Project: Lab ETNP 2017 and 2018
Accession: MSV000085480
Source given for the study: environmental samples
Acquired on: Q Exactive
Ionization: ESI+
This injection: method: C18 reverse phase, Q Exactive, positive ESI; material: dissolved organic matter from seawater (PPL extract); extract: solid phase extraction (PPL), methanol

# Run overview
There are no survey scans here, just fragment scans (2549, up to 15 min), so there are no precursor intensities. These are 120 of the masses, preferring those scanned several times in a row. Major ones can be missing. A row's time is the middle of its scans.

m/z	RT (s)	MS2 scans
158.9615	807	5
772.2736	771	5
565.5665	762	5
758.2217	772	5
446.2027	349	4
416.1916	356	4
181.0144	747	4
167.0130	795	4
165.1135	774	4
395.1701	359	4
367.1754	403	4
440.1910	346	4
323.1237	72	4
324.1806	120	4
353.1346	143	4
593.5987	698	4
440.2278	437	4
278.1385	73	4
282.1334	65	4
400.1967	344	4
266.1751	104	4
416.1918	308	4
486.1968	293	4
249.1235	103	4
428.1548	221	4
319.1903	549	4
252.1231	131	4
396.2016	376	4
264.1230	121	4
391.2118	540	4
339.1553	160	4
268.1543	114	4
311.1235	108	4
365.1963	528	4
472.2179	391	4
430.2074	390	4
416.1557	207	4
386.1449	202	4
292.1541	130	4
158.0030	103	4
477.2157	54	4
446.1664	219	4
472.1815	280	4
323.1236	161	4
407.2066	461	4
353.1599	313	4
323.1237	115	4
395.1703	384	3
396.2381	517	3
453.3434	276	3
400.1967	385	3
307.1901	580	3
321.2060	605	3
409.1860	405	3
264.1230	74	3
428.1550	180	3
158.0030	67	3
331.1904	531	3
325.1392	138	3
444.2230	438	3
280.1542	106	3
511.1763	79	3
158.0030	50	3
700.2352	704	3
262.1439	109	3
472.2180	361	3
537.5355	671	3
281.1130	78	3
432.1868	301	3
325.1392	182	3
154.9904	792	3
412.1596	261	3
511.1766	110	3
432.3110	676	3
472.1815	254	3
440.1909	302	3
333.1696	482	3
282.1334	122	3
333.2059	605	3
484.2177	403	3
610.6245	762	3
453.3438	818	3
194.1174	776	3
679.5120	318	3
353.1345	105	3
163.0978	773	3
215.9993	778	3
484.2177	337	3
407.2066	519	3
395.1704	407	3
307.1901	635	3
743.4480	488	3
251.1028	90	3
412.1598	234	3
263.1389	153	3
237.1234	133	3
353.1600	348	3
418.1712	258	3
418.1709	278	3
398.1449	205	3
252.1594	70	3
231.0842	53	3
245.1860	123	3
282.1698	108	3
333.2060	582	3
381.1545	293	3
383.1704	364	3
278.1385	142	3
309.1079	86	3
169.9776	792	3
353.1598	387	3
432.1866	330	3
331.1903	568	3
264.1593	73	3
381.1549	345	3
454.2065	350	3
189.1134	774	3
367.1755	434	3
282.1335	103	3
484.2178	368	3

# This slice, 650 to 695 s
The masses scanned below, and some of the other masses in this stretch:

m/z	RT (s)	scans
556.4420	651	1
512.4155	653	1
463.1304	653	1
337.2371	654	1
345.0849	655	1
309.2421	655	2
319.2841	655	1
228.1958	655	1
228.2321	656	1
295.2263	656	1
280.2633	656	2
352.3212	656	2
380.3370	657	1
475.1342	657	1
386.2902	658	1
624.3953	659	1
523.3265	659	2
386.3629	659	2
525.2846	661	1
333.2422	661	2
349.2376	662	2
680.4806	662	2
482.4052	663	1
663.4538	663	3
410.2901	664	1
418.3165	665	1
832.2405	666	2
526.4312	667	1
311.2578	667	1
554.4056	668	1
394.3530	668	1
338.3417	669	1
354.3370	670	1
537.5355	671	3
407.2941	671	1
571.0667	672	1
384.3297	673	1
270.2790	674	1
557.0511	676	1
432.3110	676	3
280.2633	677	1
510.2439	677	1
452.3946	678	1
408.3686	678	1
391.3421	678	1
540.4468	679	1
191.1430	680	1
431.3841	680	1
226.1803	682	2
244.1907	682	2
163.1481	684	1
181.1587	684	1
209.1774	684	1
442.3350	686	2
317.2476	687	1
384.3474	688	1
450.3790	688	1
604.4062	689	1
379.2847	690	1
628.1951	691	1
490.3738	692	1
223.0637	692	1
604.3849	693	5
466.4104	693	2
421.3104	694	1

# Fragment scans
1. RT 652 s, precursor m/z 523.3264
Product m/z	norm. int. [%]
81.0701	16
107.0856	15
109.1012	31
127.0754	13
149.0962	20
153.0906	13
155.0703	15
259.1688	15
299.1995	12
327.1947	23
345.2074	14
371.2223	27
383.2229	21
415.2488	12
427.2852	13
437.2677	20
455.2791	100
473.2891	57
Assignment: C29H47O8+; most likely C29H46O8 as [M+H]+. No structure assigned.
Peaks:
  81.0701 C6H9+
  107.0856 C8H11+
  109.1012 C8H13+
  127.0754 C7H11O2+
  149.0962 C10H13O+
  153.0906 C9H13O2+
  155.0703 C8H11O3+
  259.1688 C17H23O2+
  299.1995 C20H27O2+
  345.2074 C21H29O4+
  427.2852 C27H39O4+
  437.2677 C28H37O4+
  455.2791 C28H39O5+
  473.2891 C28H41O6+

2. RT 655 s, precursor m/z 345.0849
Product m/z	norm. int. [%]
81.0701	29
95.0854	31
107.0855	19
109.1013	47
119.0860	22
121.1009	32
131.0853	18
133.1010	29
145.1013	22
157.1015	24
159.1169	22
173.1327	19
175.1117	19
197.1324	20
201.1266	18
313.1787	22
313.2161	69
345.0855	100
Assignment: Small ions: 131.0853 C10H11+, 121.1009 C9H13+, 119.0860 C9H11+, 109.1013 C8H13+, 107.0855 C8H11+, 95.0854 C7H11+, 81.0701 C6H9+.

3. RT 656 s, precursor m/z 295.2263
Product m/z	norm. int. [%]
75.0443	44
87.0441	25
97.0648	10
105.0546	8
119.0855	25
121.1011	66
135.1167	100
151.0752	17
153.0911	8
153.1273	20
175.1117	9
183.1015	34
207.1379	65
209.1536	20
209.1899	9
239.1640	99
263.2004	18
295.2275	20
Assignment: Tentative composition C18H31O3+. A better scan would help confirm this.
Peaks:
  75.0443 C3H7O2+
  87.0441 C4H7O2+
  97.0648 C6H9O+
  105.0546 C4H9O3+
  119.0855 C9H11+
  121.1011 C9H13+
  135.1167 C10H15+
  151.0752 C9H11O2+
  153.0911 C9H13O2+
  153.1273 C10H17O+
  183.1015 C10H15O3+
  207.1379 C13H19O2+ loss of C5H12O
  209.1536 C13H21O2+ loss of C5H10O
  209.1899 C14H25O+ loss of C4H6O2
  239.1640 C14H23O3+ loss of C4H8
  263.2004 C17H27O2+ loss of CH4O
  295.2275 C18H31O3+ (precursor)

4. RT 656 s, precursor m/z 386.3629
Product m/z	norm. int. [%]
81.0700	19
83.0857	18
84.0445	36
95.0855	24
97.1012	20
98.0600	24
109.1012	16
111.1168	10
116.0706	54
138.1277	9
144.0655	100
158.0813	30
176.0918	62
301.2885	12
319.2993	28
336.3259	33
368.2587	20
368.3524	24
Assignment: Tentative composition C23H48NO3+.
Peaks:
  81.0700 C6H9+
  83.0857 C6H11+
  84.0445 C4H6NO+
  95.0855 C7H11+
  97.1012 C7H13+
  98.0600 C5H8NO+
  109.1012 C8H13+
  111.1168 C8H15+
  116.0706 C5H10NO2+
  138.1277 C9H16N+
  301.2885 C22H37+
  319.2993 C22H39O+
  336.3259 C22H42NO+
  368.3524 C23H46NO2+ loss of H2O

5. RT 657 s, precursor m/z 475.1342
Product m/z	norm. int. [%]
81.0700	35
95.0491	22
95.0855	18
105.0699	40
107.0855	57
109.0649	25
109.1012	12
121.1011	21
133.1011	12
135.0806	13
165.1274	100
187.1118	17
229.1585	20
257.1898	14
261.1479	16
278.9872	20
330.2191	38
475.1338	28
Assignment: Tentative formulas, best first: C22H23N2O10+ 0.50. The first would be C22H22N2O10 as [M+H]+. If C22H23N2O10+: assigned ions: 187.1118 C13H15O+, 165.1274 C11H17O+, 135.0806 C9H11O+, 121.1011 C9H13+, 109.1012 C8H13+, 109.0649 C7H9O+, 107.0855 C8H11+, 105.0699 C8H9+, 95.0855 C7H11+, 95.0491 C6H7O+, 81.0700 C6H9+.

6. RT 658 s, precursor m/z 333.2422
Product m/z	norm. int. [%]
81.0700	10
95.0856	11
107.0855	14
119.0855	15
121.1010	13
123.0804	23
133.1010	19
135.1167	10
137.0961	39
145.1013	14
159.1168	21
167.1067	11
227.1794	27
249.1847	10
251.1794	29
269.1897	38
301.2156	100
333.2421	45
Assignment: The ion is C21H33O3+.
Peaks:
  81.0700 C6H9+
  95.0856 C7H11+
  107.0855 C8H11+
  119.0855 C9H11+
  121.1010 C9H13+
  123.0804 C8H11O+
  135.1167 C10H15+
  137.0961 C9H13O+
  145.1013 C11H13+
  159.1168 C12H15+
  167.1067 C10H15O2+
  227.1794 C17H23+
  249.1847 C16H25O2+ loss of C5H8O
  251.1794 C19H23+
  269.1897 C19H25O+
  301.2156 C20H29O2+ loss of CH4O
  333.2421 C21H33O3+ (precursor)

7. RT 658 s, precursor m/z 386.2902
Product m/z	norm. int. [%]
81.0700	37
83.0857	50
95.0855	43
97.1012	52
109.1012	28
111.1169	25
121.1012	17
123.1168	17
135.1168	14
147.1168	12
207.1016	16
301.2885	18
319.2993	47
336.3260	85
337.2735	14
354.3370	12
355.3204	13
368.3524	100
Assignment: Tentative composition C21H40NO5+. Class: Carboxylic acids and derivatives. A better scan would help confirm this.
Peaks:
  81.0700 C6H9+
  83.0857 C6H11+
  95.0855 C7H11+
  97.1012 C7H13+
  109.1012 C8H13+
  111.1169 C8H15+
  121.1012 C9H13+
  123.1168 C9H15+
  135.1168 C10H15+
  147.1168 C11H15+
  207.1016 C12H15O3+

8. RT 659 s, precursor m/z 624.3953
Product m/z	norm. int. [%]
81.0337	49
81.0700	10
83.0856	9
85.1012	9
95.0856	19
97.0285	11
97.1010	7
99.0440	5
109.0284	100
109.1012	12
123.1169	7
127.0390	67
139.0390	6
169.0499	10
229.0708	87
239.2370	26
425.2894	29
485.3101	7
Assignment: Tentatively CCCCCCCCCCCCCCCC(=O)OC1C(O)C(COC(C)=O)OC(OCC(O)C(O)CO)C1OC(C)=O or a related isomer (C30H54O12, [M+NH4]+). Class: Saccharolipids.
Peaks:
  81.0337 C5H5O+
  81.0700 C6H9+
  83.0856 C6H11+
  85.1012 C6H13+
  95.0856 C7H11+
  97.0285 C5H5O2+
  97.1010 C7H13+
  99.0440 C5H7O2+
  109.0284 C6H5O2+
  109.1012 C8H13+
  123.1169 C9H15+
  127.0390 C6H7O3+
  139.0390 C7H7O3+
  169.0499 C8H9O4+
  229.0708 C10H13O6+
  239.2370 C16H31O+
Possible structures for C30H54O12 [M+NH4]+ (probability):
  9% CCCCCCCCCCCCCCCC(=O)OC1C(O)C(COC(C)=O)OC(OCC(O)C(O)CO)C1OC(C)=O
  3% CCCCCCCCCCCCCCCC(=O)OC1C(OC(C)=O)C(CO)OC(OCC(O)C(O)CO)C1OC(C)=O (in silico)
  88% other

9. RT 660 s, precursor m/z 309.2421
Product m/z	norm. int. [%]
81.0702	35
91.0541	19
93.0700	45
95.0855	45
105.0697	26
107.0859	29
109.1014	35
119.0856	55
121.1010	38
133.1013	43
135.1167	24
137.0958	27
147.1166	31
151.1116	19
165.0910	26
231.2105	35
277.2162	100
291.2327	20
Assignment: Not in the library, but it fragments like b-Caryophyllene oxide (C=C1CCC2OC2(C)CCC2C1CC2(C)C) offset by +88.0524 = +C4H8O2. Ion C19H33O3+, neutral C19H32O3. The scaffold is a hypothesis.
Peaks:
  81.0702 C6H9+
  91.0541 C7H7+
  93.0700 C7H9+
  95.0855 C7H11+
  105.0697 C8H9+
  107.0859 C8H11+
  109.1014 C8H13+
  119.0856 C9H11+
  121.1010 C9H13+
  135.1167 C10H15+
  137.0958 C9H13O+
  147.1166 C11H15+
  151.1116 C10H15O+
  165.0910 C10H13O2+
  291.2327 C19H31O2+ loss of H2O

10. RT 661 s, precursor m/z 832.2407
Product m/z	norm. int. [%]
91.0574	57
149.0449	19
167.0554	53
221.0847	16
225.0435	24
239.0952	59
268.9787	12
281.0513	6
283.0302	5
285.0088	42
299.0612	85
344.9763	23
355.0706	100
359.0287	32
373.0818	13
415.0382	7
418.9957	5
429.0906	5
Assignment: Reads as siloxane background ion.

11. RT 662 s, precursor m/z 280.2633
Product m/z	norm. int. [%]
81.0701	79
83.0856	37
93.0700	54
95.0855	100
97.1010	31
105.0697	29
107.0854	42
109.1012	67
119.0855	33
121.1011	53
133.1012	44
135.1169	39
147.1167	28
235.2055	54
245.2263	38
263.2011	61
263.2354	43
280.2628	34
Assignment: The ion is C18H34NO+.
Peaks:
  81.0701 C6H9+
  83.0856 C6H11+
  93.0700 C7H9+
  95.0855 C7H11+
  97.1010 C7H13+
  105.0697 C8H9+
  107.0854 C8H11+
  109.1012 C8H13+
  119.0855 C9H11+
  121.1011 C9H13+
  135.1169 C10H15+
  147.1167 C11H15+
  235.2055 C16H27O+ loss of C2H7N
  245.2263 C18H29+ loss of H2O + NH3
  280.2628 C18H34NO+ (precursor)

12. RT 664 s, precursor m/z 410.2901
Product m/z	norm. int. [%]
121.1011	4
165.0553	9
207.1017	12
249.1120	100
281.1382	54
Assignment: Tentative formulas, best first: C23H40NO5+ 0.48.

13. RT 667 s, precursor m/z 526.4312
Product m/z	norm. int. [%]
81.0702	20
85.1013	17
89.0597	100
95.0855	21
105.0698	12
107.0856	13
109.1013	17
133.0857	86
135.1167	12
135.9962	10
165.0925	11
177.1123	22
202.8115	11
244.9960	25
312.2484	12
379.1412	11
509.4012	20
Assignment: C27H60NO8+; most likely C27H56O8 as [M+NH4]+. No structure assigned. Class: Organooxygen compounds.
Peaks:
  81.0702 C6H9+
  85.1013 C6H13+
  95.0855 C7H11+
  105.0698 C8H9+
  107.0856 C8H11+
  109.1013 C8H13+
  135.1167 C10H15+

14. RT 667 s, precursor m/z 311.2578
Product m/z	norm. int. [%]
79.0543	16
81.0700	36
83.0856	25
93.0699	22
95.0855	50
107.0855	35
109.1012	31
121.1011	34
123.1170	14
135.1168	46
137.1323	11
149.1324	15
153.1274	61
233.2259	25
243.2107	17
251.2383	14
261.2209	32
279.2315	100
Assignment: Probably FA 18:2;O methyl ester, C19H34O3, as [M+H]+.
Peaks:
  79.0543 C6H7+
  81.0700 C6H9+
  83.0856 C6H11+
  93.0699 C7H9+
  95.0855 C7H11+
  107.0855 C8H11+
  109.1012 C8H13+
  121.1011 C9H13+
  123.1170 C9H15+
  135.1168 C10H15+
  137.1323 C10H17+
  149.1324 C11H17+
  153.1274 C10H17O+
  233.2259 C17H29+ loss of C2H6O3
  243.2107 C18H27+
  261.2209 C18H29O+
  279.2315 C18H31O2+ loss of CH4O

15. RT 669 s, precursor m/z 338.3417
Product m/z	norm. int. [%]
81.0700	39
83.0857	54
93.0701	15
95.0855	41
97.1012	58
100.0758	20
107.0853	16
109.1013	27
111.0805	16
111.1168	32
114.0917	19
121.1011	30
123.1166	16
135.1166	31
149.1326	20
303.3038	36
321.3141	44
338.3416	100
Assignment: C22H44NO+; most likely C22H43NO as [M+H]+. No structure assigned. Class: Fatty Acyls.
Peaks:
  81.0700 C6H9+
  83.0857 C6H11+
  93.0701 C7H9+
  95.0855 C7H11+
  97.1012 C7H13+
  100.0758 C5H10NO+
  107.0853 C8H11+
  109.1013 C8H13+
  111.0805 C7H11O+
  111.1168 C8H15+
  114.0917 C6H12NO+
  121.1011 C9H13+
  123.1166 C9H15+
  135.1166 C10H15+
  149.1326 C11H17+
  303.3038 C22H39+ loss of H2O + NH3
  321.3141 C22H41O+ loss of NH3
  338.3416 C22H44NO+ (precursor)

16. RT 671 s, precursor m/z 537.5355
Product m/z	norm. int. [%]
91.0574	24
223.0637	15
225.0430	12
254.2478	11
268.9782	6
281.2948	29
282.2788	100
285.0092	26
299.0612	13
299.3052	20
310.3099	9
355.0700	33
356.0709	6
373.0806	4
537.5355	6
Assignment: Tentatively N-[2-(hexadecanoylamino)ethyl]hexadecanamide, CCCCCCCCCCCCCCCC(=O)NCCNC(=O)CCCCCCCCCCCCCCC or a related isomer (C34H68N2O2, [M+H]+). Class: Fatty Acyls.
Peaks:
  254.2478 C16H32NO+
  281.2948 C18H37N2+
  282.2788 C18H36NO+
  299.3052 C18H39N2O+
  310.3099 C20H40NO+
  537.5355 C34H69N2O2+ (precursor)

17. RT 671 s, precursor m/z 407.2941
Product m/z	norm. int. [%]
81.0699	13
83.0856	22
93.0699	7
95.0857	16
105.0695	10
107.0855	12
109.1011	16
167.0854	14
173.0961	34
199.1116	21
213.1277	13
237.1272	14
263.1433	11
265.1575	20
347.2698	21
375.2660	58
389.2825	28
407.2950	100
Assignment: The ion is C28H39O2+. A better scan would help confirm this.
Peaks:
  81.0699 C6H9+
  83.0856 C6H11+
  93.0699 C7H9+
  95.0857 C7H11+
  105.0695 C8H9+
  107.0855 C8H11+
  109.1011 C8H13+
  167.0854 C13H11+
  173.0961 C12H13O+
  199.1116 C14H15O+
  213.1277 C15H17O+
  237.1272 C17H17O+
  263.1433 C19H19O+
  389.2825 C28H37O+ loss of H2O
  407.2950 C28H39O2+ (precursor)

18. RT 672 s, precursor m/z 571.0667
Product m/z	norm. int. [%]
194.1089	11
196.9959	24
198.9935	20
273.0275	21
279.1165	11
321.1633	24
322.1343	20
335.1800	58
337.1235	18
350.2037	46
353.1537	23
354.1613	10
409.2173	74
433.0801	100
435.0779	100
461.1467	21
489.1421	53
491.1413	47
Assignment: No annotation.

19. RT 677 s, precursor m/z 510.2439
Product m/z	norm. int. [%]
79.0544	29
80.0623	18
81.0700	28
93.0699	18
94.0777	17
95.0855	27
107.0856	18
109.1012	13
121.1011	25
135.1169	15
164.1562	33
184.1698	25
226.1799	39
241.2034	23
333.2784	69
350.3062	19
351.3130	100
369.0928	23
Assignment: Small ions: 135.1169 C10H15+, 121.1011 C9H13+, 109.1012 C8H13+, 107.0856 C8H11+, 95.0855 C7H11+, 93.0699 C7H9+, 81.0700 C6H9+, 79.0544 C6H7+. Tentative formulas, best first: C26H41NO5PS+ 0.09.

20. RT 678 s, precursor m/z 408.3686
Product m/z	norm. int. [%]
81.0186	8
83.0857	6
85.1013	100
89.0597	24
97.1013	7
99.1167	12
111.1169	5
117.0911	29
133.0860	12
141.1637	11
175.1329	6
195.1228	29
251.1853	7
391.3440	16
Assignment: C22H50NO5+; most likely C22H46O5 as [M+NH4]+. No structure assigned. Class: Organooxygen compounds.
Peaks:
  83.0857 C6H11+
  85.1013 C6H13+
  97.1013 C7H13+
  99.1167 C7H15+
  111.1169 C8H15+
  117.0911 C6H13O2+
  141.1637 C10H21+
  175.1329 C9H19O3+
  195.1228 C8H19O5+
  251.1853 C12H27O5+
Possible structures for C22H46O5 [M+NH4]+ (probability):
  25% CCCCCCCCCCOCC(C)OCC(C)OCC(C)OCC(C)O
  14% 2-[2-[2-(2-tetradecoxyethoxy)ethoxy]ethoxy]ethanol, CCCCCCCCCCCCCCOCCOCCOCCOCCO
  10% 1-[2-[2-[2-(2-butoxyethoxy)ethoxy]ethoxy]ethoxy]decane, CCCCCCCCCCOCCOCCOCCOCCOCCCC
  51% other

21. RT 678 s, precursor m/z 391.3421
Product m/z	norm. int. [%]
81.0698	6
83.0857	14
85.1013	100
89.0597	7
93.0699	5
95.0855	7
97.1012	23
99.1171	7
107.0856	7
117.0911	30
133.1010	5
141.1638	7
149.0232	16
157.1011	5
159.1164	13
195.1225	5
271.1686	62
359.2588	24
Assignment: Elutes with scan 20, and together they fit one molecule, C22H46O5, as [M+NH4]+ there and [M+H]+ here. Tentatively 2-[2-[2-(2-tetradecoxyethoxy)ethoxy]ethoxy]ethanol, CCCCCCCCCCCCCCOCCOCCOCCOCCO or a related isomer (C22H46O5, [M+H]+). Class: Organooxygen compounds. A better scan would help confirm this.
Peaks:
  81.0698 C6H9+
  83.0857 C6H11+
  85.1013 C6H13+
  93.0699 C7H9+
  95.0855 C7H11+
  97.1012 C7H13+
  99.1171 C7H15+
  107.0856 C8H11+
  117.0911 C6H13O2+
  141.1638 C10H21+
  159.1164 C12H15+
  195.1225 C8H19O5+

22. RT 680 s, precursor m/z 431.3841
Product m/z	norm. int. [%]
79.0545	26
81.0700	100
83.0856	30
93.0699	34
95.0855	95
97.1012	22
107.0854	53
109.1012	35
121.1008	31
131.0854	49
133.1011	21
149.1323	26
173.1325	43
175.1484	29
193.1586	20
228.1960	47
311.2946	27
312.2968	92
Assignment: Tentative composition C24H51N2O4+. This ion alone may not settle the call.
Peaks:
  79.0545 C6H7+
  81.0700 C6H9+
  83.0856 C6H11+
  93.0699 C7H9+
  95.0855 C7H11+
  97.1012 C7H13+
  107.0854 C8H11+
  109.1012 C8H13+
  121.1008 C9H13+
  131.0854 C10H11+
  149.1323 C11H17+
  173.1325 C13H17+
  175.1484 C13H19+
  193.1586 C13H21O+
  228.1960 C13H26NO2+
  311.2946 C20H39O2+

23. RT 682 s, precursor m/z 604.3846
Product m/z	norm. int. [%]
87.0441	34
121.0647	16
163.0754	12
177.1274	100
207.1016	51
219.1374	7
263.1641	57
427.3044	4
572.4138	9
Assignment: Likely Cc1cc(CCC(=O)OCCOCCOCCOC(=O)CCc2cc(C)c(O)c(C(C)(C)C)c2)cc(C(C)(C)C)c1O (C34H50O8, [M+NH4]+).
Peaks:
  87.0441 C4H7O2+
  121.0647 C8H9O+
  163.0754 C10H11O2+
  177.1274 C12H17O+ (*Cc1cc(C)c(O)c(C(C)(C)C)c1)
  207.1016 C12H15O3+
  219.1374 C14H19O2+ (*C(=O)CCc1cc(C)c(O)c(C(C)(C)C)c1)
  263.1641 C16H23O3+ (*CCOC(=O)CCc1cc(C)c(O)c(C(C)(C)C)c1)
  427.3044 C24H43O6+
Possible structures for C34H50O8 [M+NH4]+ (probability):
  84% Cc1cc(CCC(=O)OCCOCCOCCOC(=O)CCc2cc(C)c(O)c(C(C)(C)C)c2)cc(C(C)(C)C)c1O
  16% other

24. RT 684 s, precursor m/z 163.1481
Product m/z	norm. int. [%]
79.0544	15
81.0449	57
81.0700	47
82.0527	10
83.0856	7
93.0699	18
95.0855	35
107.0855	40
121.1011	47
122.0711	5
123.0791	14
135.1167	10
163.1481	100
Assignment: Tentative composition C12H19+.
Peaks:
  79.0544 C6H7+ loss of C6H12
  81.0700 C6H9+ loss of C6H10
  83.0856 C6H11+ loss of C6H8
  93.0699 C7H9+ loss of C5H10
  95.0855 C7H11+ loss of C5H8
  107.0855 C8H11+ loss of C4H8
  121.1011 C9H13+ loss of C3H6
  135.1167 C10H15+ loss of C2H4
  163.1481 C12H19+ (precursor)

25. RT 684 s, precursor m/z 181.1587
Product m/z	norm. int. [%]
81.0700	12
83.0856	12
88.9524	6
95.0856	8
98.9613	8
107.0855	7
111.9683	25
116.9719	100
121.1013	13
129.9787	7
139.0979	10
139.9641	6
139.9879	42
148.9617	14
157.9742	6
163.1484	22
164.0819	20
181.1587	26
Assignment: The ion is C12H21O+. A better scan would help confirm this. Some main peaks are unassigned, so the spectrum may be mixed.

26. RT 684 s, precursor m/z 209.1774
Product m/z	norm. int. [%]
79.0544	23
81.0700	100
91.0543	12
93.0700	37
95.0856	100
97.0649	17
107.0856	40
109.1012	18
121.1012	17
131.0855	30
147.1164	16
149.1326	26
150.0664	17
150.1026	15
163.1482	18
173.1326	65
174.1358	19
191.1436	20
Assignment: Small ions: 163.1482 C12H19+, 150.1026 C8H12N3+, 149.1326 C11H17+.

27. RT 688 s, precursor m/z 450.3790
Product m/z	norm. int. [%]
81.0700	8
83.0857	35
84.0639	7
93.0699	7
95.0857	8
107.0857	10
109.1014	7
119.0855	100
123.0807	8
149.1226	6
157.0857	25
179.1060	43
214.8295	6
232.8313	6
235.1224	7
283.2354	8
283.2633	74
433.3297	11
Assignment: C24H52NO6+; most likely C24H48O6 as [M+NH4]+. No structure assigned.
Peaks:
  81.0700 C6H9+
  83.0857 C6H11+
  93.0699 C7H9+
  95.0857 C7H11+
  107.0857 C8H11+
  109.1014 C8H13+
  119.0855 C9H11+
  123.0807 C8H11O+
  157.0857 C8H13O3+
  179.1060 C11H15O2+
Possible structures for C24H48O6 [M+NH4]+ (probability):
  39% 2-[2-[2-(2-hydroxyethoxy)ethoxy]ethoxy]ethyl hexadecanoate, CCCCCCCCCCCCCCCC(=O)OCCOCCOCCOCCO
  61% other

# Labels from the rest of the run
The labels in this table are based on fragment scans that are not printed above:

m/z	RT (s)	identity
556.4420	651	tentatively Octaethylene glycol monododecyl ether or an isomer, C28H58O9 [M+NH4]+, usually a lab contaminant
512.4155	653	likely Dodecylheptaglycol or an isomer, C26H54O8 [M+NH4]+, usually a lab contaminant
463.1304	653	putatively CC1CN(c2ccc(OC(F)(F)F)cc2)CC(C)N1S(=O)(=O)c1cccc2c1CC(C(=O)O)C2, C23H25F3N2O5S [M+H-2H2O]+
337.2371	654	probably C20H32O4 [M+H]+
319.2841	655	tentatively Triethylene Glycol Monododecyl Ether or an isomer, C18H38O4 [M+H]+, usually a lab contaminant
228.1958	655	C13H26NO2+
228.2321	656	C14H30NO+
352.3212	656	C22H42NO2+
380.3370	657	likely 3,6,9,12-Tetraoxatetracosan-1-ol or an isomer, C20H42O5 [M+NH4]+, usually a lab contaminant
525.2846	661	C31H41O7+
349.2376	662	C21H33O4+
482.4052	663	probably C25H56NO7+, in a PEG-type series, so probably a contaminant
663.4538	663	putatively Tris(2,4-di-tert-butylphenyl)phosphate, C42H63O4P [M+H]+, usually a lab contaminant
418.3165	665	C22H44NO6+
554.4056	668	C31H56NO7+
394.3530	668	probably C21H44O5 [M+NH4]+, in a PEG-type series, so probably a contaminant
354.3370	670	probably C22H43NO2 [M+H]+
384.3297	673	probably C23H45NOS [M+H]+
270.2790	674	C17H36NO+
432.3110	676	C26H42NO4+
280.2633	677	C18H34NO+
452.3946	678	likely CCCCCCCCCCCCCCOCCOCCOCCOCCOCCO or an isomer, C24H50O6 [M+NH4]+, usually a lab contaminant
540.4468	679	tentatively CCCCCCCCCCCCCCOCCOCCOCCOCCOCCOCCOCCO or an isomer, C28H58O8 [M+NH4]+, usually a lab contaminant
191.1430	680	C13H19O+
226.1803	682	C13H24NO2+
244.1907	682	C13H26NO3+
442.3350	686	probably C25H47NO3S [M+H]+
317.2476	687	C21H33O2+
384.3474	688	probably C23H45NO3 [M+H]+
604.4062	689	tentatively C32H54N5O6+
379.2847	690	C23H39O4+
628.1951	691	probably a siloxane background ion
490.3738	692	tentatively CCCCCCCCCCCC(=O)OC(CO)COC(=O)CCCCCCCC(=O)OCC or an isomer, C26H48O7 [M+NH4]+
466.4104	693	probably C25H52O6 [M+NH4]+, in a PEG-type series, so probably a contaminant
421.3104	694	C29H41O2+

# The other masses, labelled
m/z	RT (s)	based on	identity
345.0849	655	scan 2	unassigned
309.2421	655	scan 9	C19H33O3+
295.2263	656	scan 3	tentatively C18H31O3+
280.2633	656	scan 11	C18H34NO+
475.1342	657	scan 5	unassigned
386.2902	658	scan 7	tentatively C21H40NO5+
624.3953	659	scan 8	tentatively CCCCCCCCCCCCCCCC(=O)OC1C(O)C(COC(C)=O)OC(OCC(O)C(O)CO)C1OC(C)=O or an isomer, C30H54O12 [M+NH4]+
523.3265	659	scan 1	probably C29H46O8 [M+H]+
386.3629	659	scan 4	tentatively C23H48NO3+
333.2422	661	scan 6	C21H33O3+
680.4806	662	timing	probably [M+NH4]+ of the molecule that gives 663.4538 (putatively Tris(2,4-di-tert-butylphenyl)phosphate), usually a lab contaminant
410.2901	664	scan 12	unassigned
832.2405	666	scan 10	probably a siloxane background ion
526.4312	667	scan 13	probably C27H56O8 [M+NH4]+, in a PEG-type series, so probably a contaminant
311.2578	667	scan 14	likely FA 18:2;O methyl ester, C19H34O3 [M+H]+
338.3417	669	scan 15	probably C22H43NO [M+H]+
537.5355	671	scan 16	tentatively N-[2-(hexadecanoylamino)ethyl]hexadecanamide or an isomer, C34H68N2O2 [M+H]+, usually a lab contaminant
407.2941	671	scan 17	probably C28H39O2+
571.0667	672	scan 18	unassigned
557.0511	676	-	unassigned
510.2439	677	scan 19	unassigned
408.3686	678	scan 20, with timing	probably [M+NH4]+ of the molecule that gives 391.3421 (C22H46O5), usually a lab contaminant
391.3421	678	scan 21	tentatively 2-[2-[2-(2-tetradecoxyethoxy)ethoxy]ethoxy]ethanol or an isomer, C22H46O5 [M+H]+, usually a lab contaminant
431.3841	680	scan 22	tentatively C24H51N2O4+
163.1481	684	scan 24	tentatively C12H19+
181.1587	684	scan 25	probably C12H21O+ (the spectrum may be mixed)
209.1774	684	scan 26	unassigned
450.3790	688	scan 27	probably C24H48O6 [M+NH4]+
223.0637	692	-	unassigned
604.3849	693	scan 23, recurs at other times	likely Cc1cc(CCC(=O)OCCOCCOCCOC(=O)CCc2cc(C)c(O)c(C(C)(C)C)c2)cc(C(C)(C)C)c1O, C34H50O8 [M+NH4]+, usually a lab contaminant (perhaps background, or a peak's tail)

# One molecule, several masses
- At 663 s, 2 masses probably come from one molecule, putatively Tris(2,4-di-tert-butylphenyl)phosphate (C42H63O4P), usually a lab contaminant: 663.4538 [M+H]+ and 680.4806 [M+NH4]+.
- At 678 s, 2 masses probably come from one molecule, tentatively 2-[2-[2-(2-tetradecoxyethoxy)ethoxy]ethoxy]ethanol or an isomer (C22H46O5), usually a lab contaminant: 391.3421 [M+H]+ and 408.3686 [M+NH4]+.